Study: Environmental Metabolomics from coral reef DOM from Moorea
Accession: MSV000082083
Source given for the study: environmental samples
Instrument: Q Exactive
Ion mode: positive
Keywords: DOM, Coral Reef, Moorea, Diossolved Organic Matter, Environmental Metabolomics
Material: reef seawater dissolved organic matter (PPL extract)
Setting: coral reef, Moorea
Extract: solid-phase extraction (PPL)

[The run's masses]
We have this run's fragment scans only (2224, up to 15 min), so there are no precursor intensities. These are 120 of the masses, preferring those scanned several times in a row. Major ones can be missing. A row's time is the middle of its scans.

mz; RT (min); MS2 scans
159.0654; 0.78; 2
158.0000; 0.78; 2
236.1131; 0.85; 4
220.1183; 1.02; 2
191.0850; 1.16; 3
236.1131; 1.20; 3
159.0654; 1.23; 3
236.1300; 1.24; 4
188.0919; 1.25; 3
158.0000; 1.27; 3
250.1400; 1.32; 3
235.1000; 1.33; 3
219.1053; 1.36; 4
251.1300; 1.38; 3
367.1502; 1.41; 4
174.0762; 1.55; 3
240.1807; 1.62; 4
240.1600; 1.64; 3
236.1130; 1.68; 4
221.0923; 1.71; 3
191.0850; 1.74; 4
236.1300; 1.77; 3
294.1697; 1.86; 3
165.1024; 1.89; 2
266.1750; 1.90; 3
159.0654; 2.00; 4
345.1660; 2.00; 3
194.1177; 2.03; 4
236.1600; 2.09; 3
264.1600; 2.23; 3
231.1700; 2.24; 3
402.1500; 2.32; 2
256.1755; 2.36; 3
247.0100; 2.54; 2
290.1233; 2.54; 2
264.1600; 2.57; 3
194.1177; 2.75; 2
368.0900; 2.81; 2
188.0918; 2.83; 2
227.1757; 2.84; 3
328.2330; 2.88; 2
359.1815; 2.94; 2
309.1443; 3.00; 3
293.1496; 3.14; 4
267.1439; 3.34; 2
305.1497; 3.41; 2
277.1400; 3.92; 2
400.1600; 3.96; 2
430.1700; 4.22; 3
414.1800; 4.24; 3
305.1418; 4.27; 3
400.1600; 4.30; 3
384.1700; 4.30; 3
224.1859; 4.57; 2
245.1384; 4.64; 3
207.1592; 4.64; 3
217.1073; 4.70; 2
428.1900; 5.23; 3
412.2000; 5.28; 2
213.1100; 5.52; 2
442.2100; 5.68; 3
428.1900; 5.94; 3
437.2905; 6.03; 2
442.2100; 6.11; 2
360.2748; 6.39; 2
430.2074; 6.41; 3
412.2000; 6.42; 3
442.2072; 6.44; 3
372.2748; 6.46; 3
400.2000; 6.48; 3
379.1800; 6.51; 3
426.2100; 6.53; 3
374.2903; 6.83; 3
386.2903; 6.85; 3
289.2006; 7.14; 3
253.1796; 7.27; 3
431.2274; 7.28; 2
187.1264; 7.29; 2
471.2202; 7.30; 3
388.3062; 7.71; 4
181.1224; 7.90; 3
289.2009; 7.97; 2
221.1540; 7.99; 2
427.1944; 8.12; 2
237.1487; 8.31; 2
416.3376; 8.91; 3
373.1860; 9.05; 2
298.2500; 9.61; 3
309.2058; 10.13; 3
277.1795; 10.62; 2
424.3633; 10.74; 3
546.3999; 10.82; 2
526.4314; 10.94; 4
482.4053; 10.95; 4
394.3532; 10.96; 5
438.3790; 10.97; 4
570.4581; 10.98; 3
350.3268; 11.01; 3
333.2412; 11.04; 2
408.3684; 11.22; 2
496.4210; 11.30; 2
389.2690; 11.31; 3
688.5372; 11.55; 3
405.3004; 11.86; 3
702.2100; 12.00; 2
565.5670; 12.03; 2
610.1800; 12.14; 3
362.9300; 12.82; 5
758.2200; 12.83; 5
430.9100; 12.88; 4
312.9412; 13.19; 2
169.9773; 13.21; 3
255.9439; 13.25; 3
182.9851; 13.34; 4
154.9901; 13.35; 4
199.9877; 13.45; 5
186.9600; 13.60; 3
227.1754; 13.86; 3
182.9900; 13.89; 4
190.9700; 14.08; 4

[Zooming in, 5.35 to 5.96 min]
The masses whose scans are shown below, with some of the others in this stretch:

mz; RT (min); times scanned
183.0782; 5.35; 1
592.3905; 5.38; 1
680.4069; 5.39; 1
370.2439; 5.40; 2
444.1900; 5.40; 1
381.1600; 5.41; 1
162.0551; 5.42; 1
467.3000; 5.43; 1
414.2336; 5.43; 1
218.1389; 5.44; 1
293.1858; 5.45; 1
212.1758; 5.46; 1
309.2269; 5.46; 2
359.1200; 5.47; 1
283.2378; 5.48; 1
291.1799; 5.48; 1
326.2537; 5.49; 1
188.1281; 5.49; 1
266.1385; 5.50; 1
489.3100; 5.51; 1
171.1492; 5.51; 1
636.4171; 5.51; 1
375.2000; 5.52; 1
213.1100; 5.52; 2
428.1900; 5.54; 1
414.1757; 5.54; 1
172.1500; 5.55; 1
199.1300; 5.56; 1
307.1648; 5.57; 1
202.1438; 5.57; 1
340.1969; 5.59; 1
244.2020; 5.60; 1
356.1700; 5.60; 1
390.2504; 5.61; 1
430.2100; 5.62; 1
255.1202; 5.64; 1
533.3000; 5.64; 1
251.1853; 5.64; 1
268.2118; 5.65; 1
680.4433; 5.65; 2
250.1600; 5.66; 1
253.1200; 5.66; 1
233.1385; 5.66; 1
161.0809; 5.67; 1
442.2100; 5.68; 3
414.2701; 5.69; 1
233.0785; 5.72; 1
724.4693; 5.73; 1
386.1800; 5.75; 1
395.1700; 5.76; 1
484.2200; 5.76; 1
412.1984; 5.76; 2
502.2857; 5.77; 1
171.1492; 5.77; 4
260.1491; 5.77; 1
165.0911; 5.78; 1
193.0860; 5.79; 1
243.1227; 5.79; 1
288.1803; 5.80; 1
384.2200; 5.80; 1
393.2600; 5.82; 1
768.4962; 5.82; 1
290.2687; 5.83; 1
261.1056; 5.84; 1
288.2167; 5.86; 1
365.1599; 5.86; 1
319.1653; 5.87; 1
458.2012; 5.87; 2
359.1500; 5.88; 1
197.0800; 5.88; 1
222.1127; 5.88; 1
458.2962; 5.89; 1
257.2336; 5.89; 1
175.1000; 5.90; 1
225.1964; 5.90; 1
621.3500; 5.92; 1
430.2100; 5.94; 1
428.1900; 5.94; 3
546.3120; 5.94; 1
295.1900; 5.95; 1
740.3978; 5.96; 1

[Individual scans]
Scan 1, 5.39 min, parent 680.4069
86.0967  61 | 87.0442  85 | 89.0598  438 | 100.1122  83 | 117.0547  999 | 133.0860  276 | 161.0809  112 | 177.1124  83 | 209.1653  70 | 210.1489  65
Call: Assigned ions: 177.1124 C8H17O4+, 161.0809 C7H13O4+, 133.0860 C6H13O3+, 117.0547 C5H9O3+, 89.0598 C4H9O2+, 87.0442 C4H7O2+. Tentatively COC(=O)COCCOCCOCCOCCOCCOCCOCCOCCOCCOCCOCCOCCOCCO (C29H58O16, [M+NH4]+). Confidence 0.67.
Chance of each structure for C29H58O16 [M+NH4]+: COC(=O)COCCOCCOCCOCCOCCOCCOCCOCCOCCOCCOCCOCCOCCO (67%); O=C(O)CCOCCOCCOCCOCCOCCOCCOCCOCCOCCOCCOCCOCCOCCO (3%); other (30%)

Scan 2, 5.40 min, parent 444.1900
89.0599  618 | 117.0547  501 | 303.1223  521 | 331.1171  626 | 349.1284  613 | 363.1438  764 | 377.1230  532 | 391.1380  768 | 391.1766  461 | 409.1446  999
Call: Low-mass fragments fit 117.0547 C5H9O3+, 89.0599 C4H9O2+.

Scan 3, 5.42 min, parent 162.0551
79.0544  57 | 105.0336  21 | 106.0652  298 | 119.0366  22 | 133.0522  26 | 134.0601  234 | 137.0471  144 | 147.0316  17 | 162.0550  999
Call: The ion is C9H8NO2+. Confidence 1.00.
Chance of each structure for C9H7NO2 [M+H]+: 1-Methylisatin, CN1C(=O)C(=O)c2ccccc21 (41%); Cn1c2occc2c2ccoc21 (3%); other (56%)

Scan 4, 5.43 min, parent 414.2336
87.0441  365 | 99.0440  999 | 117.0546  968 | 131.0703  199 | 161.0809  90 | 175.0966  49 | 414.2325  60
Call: C17H36NO10+; most likely C17H32O10 as [M+NH4]+. No structure assigned. Confidence 0.98. Likely class: Carboxylic acids and derivatives.
Chance of each structure for C17H32O10 [M+NH4]+: COC(=O)CCOCCOCCOCCOCCOCCOCCC(=O)O (22%); COC(=O)CCOCCOCCOCCOCCOCCOCC(=O)OC (10%); other (68%)

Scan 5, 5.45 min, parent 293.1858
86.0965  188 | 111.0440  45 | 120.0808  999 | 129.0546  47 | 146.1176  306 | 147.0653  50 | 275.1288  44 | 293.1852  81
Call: Fragment formulas: 146.1176 C7H16NO2+, 120.0808 C8H10N+, 86.0965 C5H12N+. [M+H]+ of C16H24N2O3; a weak lead is COC(=O)C(CC(C)C)NC(=O)C(N)Cc1ccccc1 or something close to it. Confidence 0.51. Likely class: Carboxylic acids and derivatives.
Chance of each structure for C16H24N2O3 [M+H]+: COC(=O)C(CC(C)C)NC(=O)C(N)Cc1ccccc1 (36%); other (64%)

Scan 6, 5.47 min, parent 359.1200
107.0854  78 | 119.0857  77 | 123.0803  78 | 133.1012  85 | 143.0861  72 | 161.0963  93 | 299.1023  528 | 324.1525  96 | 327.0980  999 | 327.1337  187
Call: Low-mass fragments fit 143.0861 C11H11+, 133.1012 C10H13+, 123.0803 C8H11O+, 119.0857 C9H11+, 107.0854 C8H11+.

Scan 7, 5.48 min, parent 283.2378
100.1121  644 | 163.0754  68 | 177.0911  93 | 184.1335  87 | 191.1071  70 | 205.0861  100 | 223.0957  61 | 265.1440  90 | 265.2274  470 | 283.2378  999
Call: Neutral losses: H2O to 265.2274. C16H31N2O2+; most likely C16H30N2O2 as [M+H]+. No structure assigned. This scan alone may not settle the call. Confidence 0.80.
Chance of each structure for C16H30N2O2 [M+H]+: 1,8-diazacyclooctadecane-9,18-dione, O=C1CCCCCCCCC(=O)NCCCCCCN1 (41%); other (59%)

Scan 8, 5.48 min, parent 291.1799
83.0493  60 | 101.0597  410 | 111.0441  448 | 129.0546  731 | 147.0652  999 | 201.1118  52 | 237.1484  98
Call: C14H27O6+; most likely C14H26O6 as [M+H]+. No structure assigned. Confidence 0.96. Likely class: Fatty Acyls.

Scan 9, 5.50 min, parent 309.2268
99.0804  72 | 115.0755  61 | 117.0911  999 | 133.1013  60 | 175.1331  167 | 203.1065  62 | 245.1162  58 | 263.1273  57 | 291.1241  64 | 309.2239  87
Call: C15H33O6+; most likely C15H32O6 as [M+H]+. No structure assigned. Confidence 0.98.

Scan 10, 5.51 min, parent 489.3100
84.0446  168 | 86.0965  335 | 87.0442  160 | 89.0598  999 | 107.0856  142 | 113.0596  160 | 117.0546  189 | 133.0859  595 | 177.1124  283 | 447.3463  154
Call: Low-mass fragments fit 133.0859 C6H13O3+, 117.0546 C5H9O3+, 89.0598 C4H9O2+, 86.0965 C5H12N+, 84.0446 C4H6NO+.

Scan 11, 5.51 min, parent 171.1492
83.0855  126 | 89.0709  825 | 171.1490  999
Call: C9H19N2O+; most likely C9H18N2O as [M+H]+. No structure assigned. Confidence 0.93.
Chance of each structure for C9H18N2O [M+H]+: 2-amino-N-cyclohexylpropanamide, CC(N)C(=O)NC1CCCCC1 (8%); 2-(methylamino)-N-(1-methylcyclopentyl)acetamide, CNCC(=O)NC1(C)CCCC1 (4%); 1-Cyclohexyl-3-ethylurea, CCNC(=O)NC1CCCCC1 (4%); other (84%)

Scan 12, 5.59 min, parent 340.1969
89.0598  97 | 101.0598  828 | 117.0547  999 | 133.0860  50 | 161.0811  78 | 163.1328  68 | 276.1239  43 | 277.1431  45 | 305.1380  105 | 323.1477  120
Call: C14H30NO8+; most likely C14H26O8 as [M+NH4]+. No structure assigned. Confidence 0.91.

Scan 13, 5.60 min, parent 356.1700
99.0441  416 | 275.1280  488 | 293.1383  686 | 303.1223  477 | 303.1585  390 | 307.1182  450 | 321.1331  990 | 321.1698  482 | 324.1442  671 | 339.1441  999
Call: The ion is C17H26NO7+. Confidence 1.00.

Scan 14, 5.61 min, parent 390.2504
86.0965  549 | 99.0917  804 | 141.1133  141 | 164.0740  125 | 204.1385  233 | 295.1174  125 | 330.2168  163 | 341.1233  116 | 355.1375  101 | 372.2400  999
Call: C20H32N5O3+; most likely C20H31N5O3 as [M+H]+. No structure assigned. Confidence 0.96. Likely class: Carboxylic acids and derivatives.
Chance of each structure for C20H31N5O3 [M+H]+: Bacithrocin A 1, CC(C)CC(=O)NC(Cc1ccccc1)C(=O)NC(C=O)CCCNC(=N)N (20%); CC(C)CC(NC(=O)Cc1ccccc1)C(=O)NC(C=O)CCCN=C(N)N (13%); other (67%)

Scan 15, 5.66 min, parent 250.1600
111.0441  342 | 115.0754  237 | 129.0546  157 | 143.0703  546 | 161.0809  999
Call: Low-mass fragments fit 115.0754 C6H11O2+.

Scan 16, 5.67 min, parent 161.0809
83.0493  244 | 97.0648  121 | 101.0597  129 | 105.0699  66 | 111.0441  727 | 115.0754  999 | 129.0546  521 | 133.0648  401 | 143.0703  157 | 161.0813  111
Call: The ion is C7H13O4+. May be an in-source fragment. Confidence 1.00.

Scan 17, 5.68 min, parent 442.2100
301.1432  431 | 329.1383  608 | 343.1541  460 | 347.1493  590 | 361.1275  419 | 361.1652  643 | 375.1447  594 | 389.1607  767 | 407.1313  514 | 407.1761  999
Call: No annotation.

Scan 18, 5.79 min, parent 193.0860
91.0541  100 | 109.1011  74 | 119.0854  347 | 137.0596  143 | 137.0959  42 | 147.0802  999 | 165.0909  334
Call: The ion is C11H13O3+. Confidence 1.00.

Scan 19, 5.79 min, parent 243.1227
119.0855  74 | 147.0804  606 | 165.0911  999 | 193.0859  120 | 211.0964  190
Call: C12H19O5+; most likely C12H18O5 as [M+H]+. No structure assigned. Confidence 0.94.

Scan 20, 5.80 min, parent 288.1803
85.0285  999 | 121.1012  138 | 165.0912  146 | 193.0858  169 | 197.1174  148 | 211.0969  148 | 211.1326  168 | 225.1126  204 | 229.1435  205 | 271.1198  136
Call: Neutral losses: C3H9NO2 to 197.1174. Tentative composition C14H26NO5+. Confidence 0.81.

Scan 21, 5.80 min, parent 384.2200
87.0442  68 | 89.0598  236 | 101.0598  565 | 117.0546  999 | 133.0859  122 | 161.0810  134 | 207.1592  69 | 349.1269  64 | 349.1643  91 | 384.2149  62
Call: Low-mass fragments fit 161.0810 C7H13O4+, 133.0859 C6H13O3+, 117.0546 C5H9O3+, 101.0598 C5H9O2+, 89.0598 C4H9O2+. Candidate ion formulas, none certain: C20H34NO4S+ 0.45.

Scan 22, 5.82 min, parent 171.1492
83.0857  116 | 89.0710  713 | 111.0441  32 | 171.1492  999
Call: C9H19N2O+; most likely C9H18N2O as [M+H]+. No structure assigned. Confidence 0.90.
Chance of each structure for C9H18N2O [M+H]+: 3-Cyclohexyl-1,1-dimethylurea, CN(C)C(=O)NC1CCCCC1 (15%); 1-Cyclohexyl-3-ethylurea, CCNC(=O)NC1CCCCC1 (5%); other (80%)

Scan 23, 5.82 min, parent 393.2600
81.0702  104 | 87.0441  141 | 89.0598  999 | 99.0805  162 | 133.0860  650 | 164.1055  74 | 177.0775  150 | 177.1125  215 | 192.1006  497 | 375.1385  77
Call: Low-mass fragments fit 133.0860 C6H13O3+, 99.0805 C6H11O+, 89.0598 C4H9O2+, 87.0441 C4H7O2+, 81.0702 C6H9+.

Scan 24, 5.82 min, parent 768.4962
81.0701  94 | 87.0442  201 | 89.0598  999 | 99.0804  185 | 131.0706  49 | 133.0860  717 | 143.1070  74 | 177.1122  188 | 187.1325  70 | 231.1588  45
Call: C34H74NO17+; most likely C34H70O17 as [M+NH4]+. No structure assigned. Confidence 0.92. Likely class: Organooxygen compounds.
Chance of each structure for C34H70O17 [M+NH4]+: CCC(CO)(COCCOCCOCCOCCOCCOCCOCCO)COCCOCCOCCOCCOCCOCCOCCO (in silico) (7%); CCC(COCCOCCOCCOCCO)(COCCOCCOCCOCCOCCO)COCCOCCOCCOCCOCCO (in silico) (4%); other (89%)

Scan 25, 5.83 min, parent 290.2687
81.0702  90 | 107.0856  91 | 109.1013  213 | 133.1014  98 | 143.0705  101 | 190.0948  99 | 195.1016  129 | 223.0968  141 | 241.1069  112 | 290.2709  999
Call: Low-mass fragments fit 81.0702 C6H9+.

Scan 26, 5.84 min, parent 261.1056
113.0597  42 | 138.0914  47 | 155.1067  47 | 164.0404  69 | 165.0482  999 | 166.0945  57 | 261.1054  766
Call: Fragments: 165.0482 C8H9N2S+, 138.0914 C8H12NO+. Tentative composition C14H17N2OS+. Confidence 0.52.
Chance of each structure for C14H16N2OS [M+H]+: 2-(1-methylbenzimidazol-2-yl)sulfanylcyclohexan-1-one, Cn1c(SC2CCCCC2=O)nc2ccccc21 (16%); 2-[(6-methyl-1H-benzimidazol-2-yl)sulfanyl]cyclohexan-1-one, Cc1ccc2nc(SC3CCCCC3=O)[nH]c2c1 (4%); other (80%)

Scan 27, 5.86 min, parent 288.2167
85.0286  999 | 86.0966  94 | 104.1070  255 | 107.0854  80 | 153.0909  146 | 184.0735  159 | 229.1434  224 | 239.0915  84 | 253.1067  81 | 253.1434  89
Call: Assigned product ions: 229.1434 C12H21O4+, 153.0909 C9H13O2+, 107.0854 C8H11+, 104.1070 C5H14NO+, 86.0966 C5H12N+, 85.0286 C4H5O2+. The ion is C15H30NO4+. Confidence 0.97. Likely class: Fatty Acyls.

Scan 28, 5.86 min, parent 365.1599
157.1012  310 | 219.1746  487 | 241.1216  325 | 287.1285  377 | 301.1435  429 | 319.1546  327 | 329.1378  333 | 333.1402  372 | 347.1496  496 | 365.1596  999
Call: Assigned product ions: 347.1496 C19H23O6+, 219.1746 C15H23O+. The ion is C19H25O7+. Confidence 1.00.

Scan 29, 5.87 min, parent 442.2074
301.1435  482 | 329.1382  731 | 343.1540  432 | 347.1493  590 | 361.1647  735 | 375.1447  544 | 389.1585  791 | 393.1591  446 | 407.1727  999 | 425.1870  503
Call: Assigned ions: 389.1585 C21H25O7+, 361.1647 C20H25O6+, 329.1382 C19H21O5+. C21H32NO9+; most likely C21H28O9 as [M+NH4]+. No structure assigned. Confidence 0.97.

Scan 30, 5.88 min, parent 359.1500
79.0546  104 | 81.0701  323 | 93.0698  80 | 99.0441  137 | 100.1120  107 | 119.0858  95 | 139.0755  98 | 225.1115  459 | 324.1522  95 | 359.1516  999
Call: Low-mass fragments fit 119.0858 C9H11+, 100.1120 C6H14N+, 99.0441 C5H7O2+, 81.0701 C6H9+, 79.0546 C6H7+.

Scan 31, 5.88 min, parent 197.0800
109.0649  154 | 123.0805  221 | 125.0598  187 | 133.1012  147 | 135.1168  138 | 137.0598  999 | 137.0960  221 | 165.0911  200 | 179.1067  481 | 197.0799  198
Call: The ion is C10H13O4+. Confidence 1.00.

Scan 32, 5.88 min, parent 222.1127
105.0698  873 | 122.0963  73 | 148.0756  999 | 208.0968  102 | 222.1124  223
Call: C12H16NO3+; most likely C12H15NO3 as [M+H]+. No structure assigned. Confidence 1.00. Likely class: Fatty Acyls.
Chance of each structure for C12H15NO3 [M+H]+: methyl 3-oxo-3-(2-phenylethylamino)propanoate, COC(=O)CC(=O)NCCc1ccccc1 (18%); O=C(O)CCC(=O)NCCc1ccccc1 (4%); other (78%)

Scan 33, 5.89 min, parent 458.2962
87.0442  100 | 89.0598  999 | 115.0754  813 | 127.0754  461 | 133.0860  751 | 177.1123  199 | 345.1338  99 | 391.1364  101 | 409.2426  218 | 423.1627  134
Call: C20H44NO10+; most likely C20H40O10 as [M+NH4]+. No structure assigned. Confidence 0.97.

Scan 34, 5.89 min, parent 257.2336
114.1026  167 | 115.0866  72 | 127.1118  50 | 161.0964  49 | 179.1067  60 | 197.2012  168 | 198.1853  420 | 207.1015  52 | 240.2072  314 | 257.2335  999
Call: C13H29N4O+; most likely C13H28N4O as [M+H]+. No structure assigned. Confidence 0.90.
Chance of each structure for C13H28N4O [M+H]+: CCCCCCCC(=O)NCCCCNC(=N)N (in silico) (19%); other (81%)

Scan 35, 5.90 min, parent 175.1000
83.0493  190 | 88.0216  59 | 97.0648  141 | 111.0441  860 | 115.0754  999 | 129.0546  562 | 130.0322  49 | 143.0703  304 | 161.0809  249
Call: No confident match or formula.

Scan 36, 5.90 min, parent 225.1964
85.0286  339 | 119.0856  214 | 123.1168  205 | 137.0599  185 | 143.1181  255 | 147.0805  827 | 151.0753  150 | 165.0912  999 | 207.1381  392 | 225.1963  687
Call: Tentative composition C13H25N2O+. This scan alone may not settle the call. Some main peaks are unassigned, so the spectrum may be mixed.

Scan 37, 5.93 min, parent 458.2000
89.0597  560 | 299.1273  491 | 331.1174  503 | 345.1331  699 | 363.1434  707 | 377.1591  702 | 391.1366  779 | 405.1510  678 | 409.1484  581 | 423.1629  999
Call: Neutral losses: H2O + NH3 to 423.1629. C21H32NO10+; most likely C21H28O10 as [M+NH4]+. No structure assigned. Confidence 0.95.

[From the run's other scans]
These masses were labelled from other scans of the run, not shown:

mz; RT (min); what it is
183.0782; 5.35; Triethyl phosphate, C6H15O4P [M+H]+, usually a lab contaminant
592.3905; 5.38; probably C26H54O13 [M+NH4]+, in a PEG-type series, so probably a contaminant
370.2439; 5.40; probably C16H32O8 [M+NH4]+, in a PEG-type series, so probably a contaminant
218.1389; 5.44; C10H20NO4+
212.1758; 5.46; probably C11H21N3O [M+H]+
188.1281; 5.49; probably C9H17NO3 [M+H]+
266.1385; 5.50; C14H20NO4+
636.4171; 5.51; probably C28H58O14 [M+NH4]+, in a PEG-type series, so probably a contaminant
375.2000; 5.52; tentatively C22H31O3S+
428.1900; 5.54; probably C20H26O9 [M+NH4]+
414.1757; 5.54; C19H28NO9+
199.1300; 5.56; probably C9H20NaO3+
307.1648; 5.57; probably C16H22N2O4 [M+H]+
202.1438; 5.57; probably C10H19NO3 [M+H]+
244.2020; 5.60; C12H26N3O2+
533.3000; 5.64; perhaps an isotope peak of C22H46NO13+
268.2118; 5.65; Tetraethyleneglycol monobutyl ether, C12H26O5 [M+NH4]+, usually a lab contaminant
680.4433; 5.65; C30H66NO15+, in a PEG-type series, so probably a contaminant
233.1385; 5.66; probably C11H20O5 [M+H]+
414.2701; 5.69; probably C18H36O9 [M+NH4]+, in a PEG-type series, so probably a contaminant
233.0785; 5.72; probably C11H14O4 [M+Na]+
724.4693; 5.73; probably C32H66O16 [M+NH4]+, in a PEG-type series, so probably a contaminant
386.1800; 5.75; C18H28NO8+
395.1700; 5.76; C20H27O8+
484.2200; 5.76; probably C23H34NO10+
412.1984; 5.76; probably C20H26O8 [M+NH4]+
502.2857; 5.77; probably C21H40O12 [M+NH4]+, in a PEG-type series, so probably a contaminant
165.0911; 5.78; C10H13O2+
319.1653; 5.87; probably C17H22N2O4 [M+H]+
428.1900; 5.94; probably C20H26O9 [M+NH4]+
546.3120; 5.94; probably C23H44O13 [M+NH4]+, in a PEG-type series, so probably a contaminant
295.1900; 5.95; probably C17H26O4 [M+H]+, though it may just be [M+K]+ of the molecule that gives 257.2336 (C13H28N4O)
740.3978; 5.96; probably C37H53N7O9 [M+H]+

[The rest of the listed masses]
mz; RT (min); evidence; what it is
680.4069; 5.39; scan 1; tentatively COC(=O)COCCOCCOCCOCCOCCOCCOCCOCCOCCOCCOCCOCCOCCO, C29H58O16 [M+NH4]+, usually a lab contaminant
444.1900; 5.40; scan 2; unlabelled
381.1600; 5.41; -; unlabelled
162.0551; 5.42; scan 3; C9H8NO2+
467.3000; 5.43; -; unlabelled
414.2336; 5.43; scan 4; probably C17H32O10 [M+NH4]+, in a PEG-type series, so probably a contaminant
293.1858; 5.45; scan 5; tentatively COC(=O)C(CC(C)C)NC(=O)C(N)Cc1ccccc1 or an isomer, C16H24N2O3 [M+H]+
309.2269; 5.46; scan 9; probably C15H32O6 [M+H]+
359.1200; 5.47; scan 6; unlabelled
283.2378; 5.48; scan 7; probably C16H30N2O2 [M+H]+
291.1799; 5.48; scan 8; probably C14H26O6 [M+H]+
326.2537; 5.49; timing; probably [M+NH4]+ of the molecule that gives 309.2269 (C15H32O6)
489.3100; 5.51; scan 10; unlabelled
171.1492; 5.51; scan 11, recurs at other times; probably C9H18N2O [M+H]+ (perhaps background, or a peak's tail)
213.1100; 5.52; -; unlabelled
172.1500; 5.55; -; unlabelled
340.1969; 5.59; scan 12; probably C14H26O8 [M+NH4]+
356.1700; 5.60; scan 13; C17H26NO7+
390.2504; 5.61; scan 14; probably C20H31N5O3 [M+H]+
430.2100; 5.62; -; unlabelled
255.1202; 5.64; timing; probably [M+Na]+ of the molecule that gives 233.1385 (C11H20O5)
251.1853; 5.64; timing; probably [M+H]+ of the molecule that gives 268.2118 (Tetraethyleneglycol monobutyl ether), usually a lab contaminant
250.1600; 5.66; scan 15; unlabelled
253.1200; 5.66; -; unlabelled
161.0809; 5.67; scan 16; C7H13O4+
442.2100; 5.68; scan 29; probably C21H28O9 [M+NH4]+
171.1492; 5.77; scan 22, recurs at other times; probably C9H18N2O [M+H]+ (perhaps background, or a peak's tail)
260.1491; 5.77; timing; probably [M+NH4]+ of the molecule that gives 243.1227 (C12H18O5)
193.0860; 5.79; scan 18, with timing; probably [M+H-H2O]+ of the molecule that gives 233.0785 (C11H14O4)
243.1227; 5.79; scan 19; probably C12H18O5 [M+H]+
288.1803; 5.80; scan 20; tentatively C14H26NO5+
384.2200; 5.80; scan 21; unlabelled
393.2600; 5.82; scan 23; unlabelled
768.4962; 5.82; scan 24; probably C34H70O17 [M+NH4]+, in a PEG-type series, so probably a contaminant
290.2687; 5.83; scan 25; unlabelled
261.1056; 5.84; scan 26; tentatively C14H17N2OS+
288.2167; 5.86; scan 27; C15H30NO4+
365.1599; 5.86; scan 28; C19H25O7+
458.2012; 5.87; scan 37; probably C21H28O10 [M+NH4]+
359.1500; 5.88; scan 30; unlabelled
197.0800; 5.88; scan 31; C10H13O4+
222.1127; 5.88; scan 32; probably C12H15NO3 [M+H]+
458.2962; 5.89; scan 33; probably C20H40O10 [M+NH4]+, in a PEG-type series, so probably a contaminant
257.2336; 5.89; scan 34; probably C13H28N4O [M+H]+
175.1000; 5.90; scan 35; unlabelled
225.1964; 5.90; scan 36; tentatively C13H25N2O+ (the spectrum may be mixed)
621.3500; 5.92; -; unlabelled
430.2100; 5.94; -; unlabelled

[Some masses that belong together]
- At 5.46 min, 2 masses probably come from one molecule, C15H32O6: 309.2269 [M+H]+ and 326.2537 [M+NH4]+.
- At 5.65 min, 2 masses probably come from one molecule, Tetraethyleneglycol monobutyl ether (C12H26O5), usually a lab contaminant: 268.2118 [M+NH4]+ and 251.1853 [M+H]+.
- At 5.66 min, 2 masses probably come from one molecule, C11H20O5: 233.1385 [M+H]+ and 255.1202 [M+Na]+.
- At 5.72 min, 2 masses probably come from one molecule, C11H14O4: 233.0785 [M+Na]+ and 193.0860 [M+H-H2O]+.
- At 5.79 min, 2 masses probably come from one molecule, C12H18O5: 243.1227 [M+H]+ and 260.1491 [M+NH4]+.